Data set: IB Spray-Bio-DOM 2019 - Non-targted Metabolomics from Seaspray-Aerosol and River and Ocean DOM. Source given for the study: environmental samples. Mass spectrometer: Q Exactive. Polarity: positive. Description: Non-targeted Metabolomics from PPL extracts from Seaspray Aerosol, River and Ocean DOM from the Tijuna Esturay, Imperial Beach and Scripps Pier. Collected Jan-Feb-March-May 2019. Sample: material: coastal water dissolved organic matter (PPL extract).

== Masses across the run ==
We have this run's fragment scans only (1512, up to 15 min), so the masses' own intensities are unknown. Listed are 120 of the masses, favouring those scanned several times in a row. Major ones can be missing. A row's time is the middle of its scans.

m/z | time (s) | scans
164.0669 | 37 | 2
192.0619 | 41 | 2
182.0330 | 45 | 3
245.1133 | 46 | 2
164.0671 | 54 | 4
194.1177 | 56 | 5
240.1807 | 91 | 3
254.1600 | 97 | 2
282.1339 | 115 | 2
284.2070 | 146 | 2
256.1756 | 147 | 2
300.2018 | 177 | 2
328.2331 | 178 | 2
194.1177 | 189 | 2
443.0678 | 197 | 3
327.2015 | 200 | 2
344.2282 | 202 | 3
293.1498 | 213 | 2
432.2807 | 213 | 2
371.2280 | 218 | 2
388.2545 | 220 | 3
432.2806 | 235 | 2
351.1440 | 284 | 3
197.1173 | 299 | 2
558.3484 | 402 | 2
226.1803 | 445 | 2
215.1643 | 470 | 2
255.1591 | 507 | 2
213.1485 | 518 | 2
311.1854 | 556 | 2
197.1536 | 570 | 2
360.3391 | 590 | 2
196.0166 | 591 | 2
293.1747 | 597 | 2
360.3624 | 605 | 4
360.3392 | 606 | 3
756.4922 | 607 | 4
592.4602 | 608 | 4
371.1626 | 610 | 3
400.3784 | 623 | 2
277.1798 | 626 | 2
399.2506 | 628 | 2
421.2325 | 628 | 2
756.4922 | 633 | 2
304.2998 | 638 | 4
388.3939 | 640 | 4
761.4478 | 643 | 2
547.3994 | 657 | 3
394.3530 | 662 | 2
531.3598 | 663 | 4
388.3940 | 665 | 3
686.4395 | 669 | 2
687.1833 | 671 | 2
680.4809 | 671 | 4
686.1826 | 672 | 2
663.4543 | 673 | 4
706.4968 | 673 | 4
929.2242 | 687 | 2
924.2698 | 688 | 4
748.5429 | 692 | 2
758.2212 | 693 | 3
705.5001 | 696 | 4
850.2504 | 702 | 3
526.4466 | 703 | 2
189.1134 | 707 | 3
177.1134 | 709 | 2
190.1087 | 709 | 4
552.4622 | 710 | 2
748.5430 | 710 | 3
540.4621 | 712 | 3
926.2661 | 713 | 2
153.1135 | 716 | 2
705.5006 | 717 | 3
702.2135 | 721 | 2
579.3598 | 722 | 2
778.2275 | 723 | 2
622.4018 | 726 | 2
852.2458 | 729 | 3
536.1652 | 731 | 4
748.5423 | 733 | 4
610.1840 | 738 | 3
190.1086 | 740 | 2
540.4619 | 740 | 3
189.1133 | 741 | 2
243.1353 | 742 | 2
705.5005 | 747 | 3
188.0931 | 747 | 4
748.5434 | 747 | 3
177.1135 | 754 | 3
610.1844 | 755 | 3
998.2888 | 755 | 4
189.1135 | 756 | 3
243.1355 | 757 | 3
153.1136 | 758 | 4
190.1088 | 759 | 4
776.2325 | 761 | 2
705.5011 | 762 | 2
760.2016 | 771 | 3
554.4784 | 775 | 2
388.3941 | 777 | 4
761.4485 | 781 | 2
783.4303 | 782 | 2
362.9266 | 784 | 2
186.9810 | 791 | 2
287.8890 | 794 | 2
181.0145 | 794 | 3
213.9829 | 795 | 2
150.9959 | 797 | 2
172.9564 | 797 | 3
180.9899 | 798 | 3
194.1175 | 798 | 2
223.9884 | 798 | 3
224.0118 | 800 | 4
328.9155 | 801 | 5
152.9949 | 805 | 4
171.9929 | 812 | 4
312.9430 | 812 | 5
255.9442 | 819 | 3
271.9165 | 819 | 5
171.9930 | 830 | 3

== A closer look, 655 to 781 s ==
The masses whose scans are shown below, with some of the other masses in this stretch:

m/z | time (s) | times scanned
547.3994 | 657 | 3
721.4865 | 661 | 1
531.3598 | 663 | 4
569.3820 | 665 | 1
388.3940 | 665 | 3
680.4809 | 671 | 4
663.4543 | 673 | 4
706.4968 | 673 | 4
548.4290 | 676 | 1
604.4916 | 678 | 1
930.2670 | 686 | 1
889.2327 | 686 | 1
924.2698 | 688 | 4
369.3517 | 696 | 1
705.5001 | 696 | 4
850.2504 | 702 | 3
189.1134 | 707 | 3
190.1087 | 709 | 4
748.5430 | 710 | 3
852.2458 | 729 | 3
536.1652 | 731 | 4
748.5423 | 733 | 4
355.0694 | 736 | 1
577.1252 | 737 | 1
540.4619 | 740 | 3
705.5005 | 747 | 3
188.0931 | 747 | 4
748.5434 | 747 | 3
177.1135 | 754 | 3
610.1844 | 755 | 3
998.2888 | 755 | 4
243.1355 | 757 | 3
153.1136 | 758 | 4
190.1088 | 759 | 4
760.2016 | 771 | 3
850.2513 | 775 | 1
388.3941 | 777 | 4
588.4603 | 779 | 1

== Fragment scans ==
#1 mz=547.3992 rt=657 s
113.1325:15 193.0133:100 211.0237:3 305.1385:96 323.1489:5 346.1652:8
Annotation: Ion formula C33H55O6+; adduct and structure open. Estimated probability 1.00.
Fragment ions:
113.1325 C8H17+
193.0133 C9H5O5+
305.1385 C17H21O5+
323.1489 C17H23O6+

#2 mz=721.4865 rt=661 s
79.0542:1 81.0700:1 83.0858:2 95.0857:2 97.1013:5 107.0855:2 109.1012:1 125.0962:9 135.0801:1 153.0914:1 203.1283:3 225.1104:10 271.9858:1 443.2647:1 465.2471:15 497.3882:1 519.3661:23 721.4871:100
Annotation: Ion formula probably C39H70NaO10+. This spectrum alone may not be enough to confirm it. Estimated probability 0.61.
Fragment ions:
81.0700 C6H9+
83.0858 C6H11+
95.0857 C7H11+
97.1013 C7H13+
107.0855 C8H11+
109.1012 C8H13+
125.0962 C8H13O+
135.0801 C9H11O+
153.0914 C9H13O2+
203.1283 C10H19O4+
225.1104 C10H18NaO4+
443.2647 C23H39O8+
465.2471 C23H38NaO8+
519.3661 C29H52NaO6+
721.4871 C39H70NaO10+ precursor

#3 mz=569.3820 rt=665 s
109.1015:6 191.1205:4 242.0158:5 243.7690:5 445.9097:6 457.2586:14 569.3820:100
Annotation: Ion formula C33H54NaO6+; adduct and structure open. This ion alone may not settle the call.

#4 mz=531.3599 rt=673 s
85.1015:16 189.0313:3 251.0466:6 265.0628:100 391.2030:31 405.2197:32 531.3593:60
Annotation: Ranked ion formulas (unconfirmed): C32H52O4P+, score 0.52. The first would be C32H51O4P as [M+H]+. If C32H52O4P+: assigned product ions: 405.2197 C23H34O4P+, 391.2030 C22H32O4P+, 265.0628 C13H14O4P+, 251.0466 C12H12O4P+, 85.1015 C6H13+.

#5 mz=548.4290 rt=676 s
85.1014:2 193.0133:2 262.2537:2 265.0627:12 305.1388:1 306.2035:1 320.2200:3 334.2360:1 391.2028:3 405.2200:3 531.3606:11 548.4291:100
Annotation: Ion formula C31H59NNaO5+; adduct and structure open. This ion alone may not settle the call.

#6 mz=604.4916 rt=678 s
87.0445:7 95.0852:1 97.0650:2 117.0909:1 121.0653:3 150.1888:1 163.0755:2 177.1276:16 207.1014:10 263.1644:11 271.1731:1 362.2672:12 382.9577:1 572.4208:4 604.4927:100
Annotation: C35H67NNaO5+; most likely C35H67NO5 as [M+Na]+. No structure assigned. Estimated probability 0.92. Likely class: Carboxylic acids and derivatives. This ion alone may not settle the call.
Fragment ions:
87.0445 C4H7O2+
95.0852 C7H11+
97.0650 C6H9O+
117.0909 C6H13O2+
121.0653 C8H9O+
163.0755 C10H11O2+
177.1276 C12H17O+
207.1014 C12H15O3+
263.1644 C16H23O3+
362.2672 C20H37NNaO3+
604.4927 C35H67NNaO5+ precursor

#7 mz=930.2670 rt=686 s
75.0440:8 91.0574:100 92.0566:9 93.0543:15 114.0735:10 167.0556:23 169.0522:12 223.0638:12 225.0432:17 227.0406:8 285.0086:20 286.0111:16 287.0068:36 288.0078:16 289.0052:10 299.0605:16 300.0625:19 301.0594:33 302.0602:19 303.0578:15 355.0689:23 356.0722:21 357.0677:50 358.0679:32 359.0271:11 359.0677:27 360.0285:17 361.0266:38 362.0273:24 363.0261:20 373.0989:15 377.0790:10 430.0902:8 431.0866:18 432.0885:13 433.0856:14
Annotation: Low-mass fragments fit 93.0543 C3H9O3+, 75.0440 C3H7O2+.

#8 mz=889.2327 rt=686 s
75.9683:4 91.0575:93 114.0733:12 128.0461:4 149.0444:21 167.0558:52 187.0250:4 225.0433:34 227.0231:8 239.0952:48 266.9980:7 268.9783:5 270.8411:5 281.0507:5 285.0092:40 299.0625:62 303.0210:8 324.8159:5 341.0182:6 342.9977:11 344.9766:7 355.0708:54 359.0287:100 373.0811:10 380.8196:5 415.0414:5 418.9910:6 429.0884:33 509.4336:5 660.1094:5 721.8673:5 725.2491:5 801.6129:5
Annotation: Likely siloxane background ion. Estimated probability 0.95.

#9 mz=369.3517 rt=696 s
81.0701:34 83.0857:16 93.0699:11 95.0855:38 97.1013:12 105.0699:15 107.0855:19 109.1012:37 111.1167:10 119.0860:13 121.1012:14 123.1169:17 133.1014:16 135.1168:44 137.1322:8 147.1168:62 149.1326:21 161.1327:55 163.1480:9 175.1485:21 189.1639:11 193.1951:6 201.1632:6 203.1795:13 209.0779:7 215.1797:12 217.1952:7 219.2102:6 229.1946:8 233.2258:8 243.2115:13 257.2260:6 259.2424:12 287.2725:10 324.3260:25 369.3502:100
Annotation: Ion formula C27H45+; adduct and structure open. Estimated probability 1.00.
Fragment ions:
81.0701 C6H9+
83.0857 C6H11+
93.0699 C7H9+
95.0855 C7H11+
97.1013 C7H13+
105.0699 C8H9+
107.0855 C8H11+
109.1012 C8H13+
111.1167 C8H15+
119.0860 C9H11+
121.1012 C9H13+
123.1169 C9H15+
133.1014 C10H13+
135.1168 C10H15+
137.1322 C10H17+
147.1168 C11H15+
149.1326 C11H17+
161.1327 C12H17+
163.1480 C12H19+
175.1485 C13H19+
189.1639 C14H21+
193.1951 C14H25+
201.1632 C15H21+
203.1795 C15H23+
215.1797 C16H23+
217.1952 C16H25+
219.2102 C16H27+
229.1946 C17H25+
233.2258 C17H29+
243.2115 C18H27+
257.2260 C19H29+
259.2424 C19H31+
369.3502 C27H45+ precursor

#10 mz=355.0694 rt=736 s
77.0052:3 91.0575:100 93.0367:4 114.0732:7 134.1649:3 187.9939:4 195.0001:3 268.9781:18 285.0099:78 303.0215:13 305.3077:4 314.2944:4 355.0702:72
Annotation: Likely siloxane background ion. Estimated probability 0.95.

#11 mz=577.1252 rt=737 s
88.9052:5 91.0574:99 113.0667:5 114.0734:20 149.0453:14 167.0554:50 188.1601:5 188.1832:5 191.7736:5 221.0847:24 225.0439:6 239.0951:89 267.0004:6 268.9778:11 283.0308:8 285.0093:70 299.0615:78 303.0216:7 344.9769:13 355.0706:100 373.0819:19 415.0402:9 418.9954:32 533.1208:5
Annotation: Likely siloxane background ion. Estimated probability 0.95.

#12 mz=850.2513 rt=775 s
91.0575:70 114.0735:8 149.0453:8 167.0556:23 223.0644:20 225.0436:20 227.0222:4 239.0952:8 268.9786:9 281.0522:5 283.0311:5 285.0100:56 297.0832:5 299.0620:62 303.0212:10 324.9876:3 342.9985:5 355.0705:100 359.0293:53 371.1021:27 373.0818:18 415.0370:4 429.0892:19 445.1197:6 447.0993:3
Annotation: Likely siloxane background ion. Estimated probability 0.95.

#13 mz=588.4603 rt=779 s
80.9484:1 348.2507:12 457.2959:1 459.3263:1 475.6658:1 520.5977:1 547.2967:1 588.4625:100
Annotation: Ion formula probably C34H63NNaO5+. Estimated probability 0.51.
Ranked candidates for C34H63NO5 [M+Na]+:
CC(C)CCCCCCCC=CCCC(=O)OC(CCCCCCCCCCCC(C)C)CC(=O)NCC(=O)O (0.20)
none of these (0.80)
Fragment ions:
348.2507 C19H35NNaO3+
588.4625 C34H63NNaO5+ precursor

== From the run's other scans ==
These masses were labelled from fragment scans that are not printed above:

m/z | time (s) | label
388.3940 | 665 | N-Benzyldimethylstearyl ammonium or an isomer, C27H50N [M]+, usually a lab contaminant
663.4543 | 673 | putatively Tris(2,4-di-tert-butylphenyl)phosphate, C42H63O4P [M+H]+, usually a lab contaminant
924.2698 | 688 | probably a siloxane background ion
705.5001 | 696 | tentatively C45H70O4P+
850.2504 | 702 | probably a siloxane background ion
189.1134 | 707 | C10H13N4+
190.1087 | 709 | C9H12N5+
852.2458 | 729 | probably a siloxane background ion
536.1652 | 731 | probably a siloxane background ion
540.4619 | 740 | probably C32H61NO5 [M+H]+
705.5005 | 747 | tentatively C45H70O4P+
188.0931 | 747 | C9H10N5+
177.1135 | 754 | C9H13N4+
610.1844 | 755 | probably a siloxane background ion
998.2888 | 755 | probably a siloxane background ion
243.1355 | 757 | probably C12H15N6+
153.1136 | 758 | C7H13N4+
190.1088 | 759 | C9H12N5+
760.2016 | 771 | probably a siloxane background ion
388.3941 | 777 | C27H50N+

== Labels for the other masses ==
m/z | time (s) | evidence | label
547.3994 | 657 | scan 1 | C33H55O6+
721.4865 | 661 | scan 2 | tentatively C39H70NaO10+
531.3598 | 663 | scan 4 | unlabelled
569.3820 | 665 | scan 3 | probably C33H54NaO6+
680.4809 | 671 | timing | probably [M+NH4]+ of the molecule that gives 663.4543 (putatively Tris(2,4-di-tert-butylphenyl)phosphate), usually a lab contaminant
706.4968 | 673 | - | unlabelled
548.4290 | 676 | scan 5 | probably C31H59NNaO5+
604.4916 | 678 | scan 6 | probably C35H67NO5 [M+Na]+
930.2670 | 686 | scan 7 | unlabelled
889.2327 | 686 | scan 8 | probably a siloxane background ion
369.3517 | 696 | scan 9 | C27H45+
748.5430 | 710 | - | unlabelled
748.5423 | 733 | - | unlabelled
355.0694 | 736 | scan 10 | probably a siloxane background ion
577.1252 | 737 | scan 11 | probably a siloxane background ion
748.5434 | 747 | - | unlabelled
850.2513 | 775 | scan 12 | probably a siloxane background ion
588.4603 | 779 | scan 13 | tentatively C34H63NNaO5+

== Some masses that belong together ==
- At 673 s, 2 masses probably come from one molecule, putatively Tris(2,4-di-tert-butylphenyl)phosphate (C42H63O4P), usually a lab contaminant: 663.4543 [M+H]+ and 680.4809 [M+NH4]+.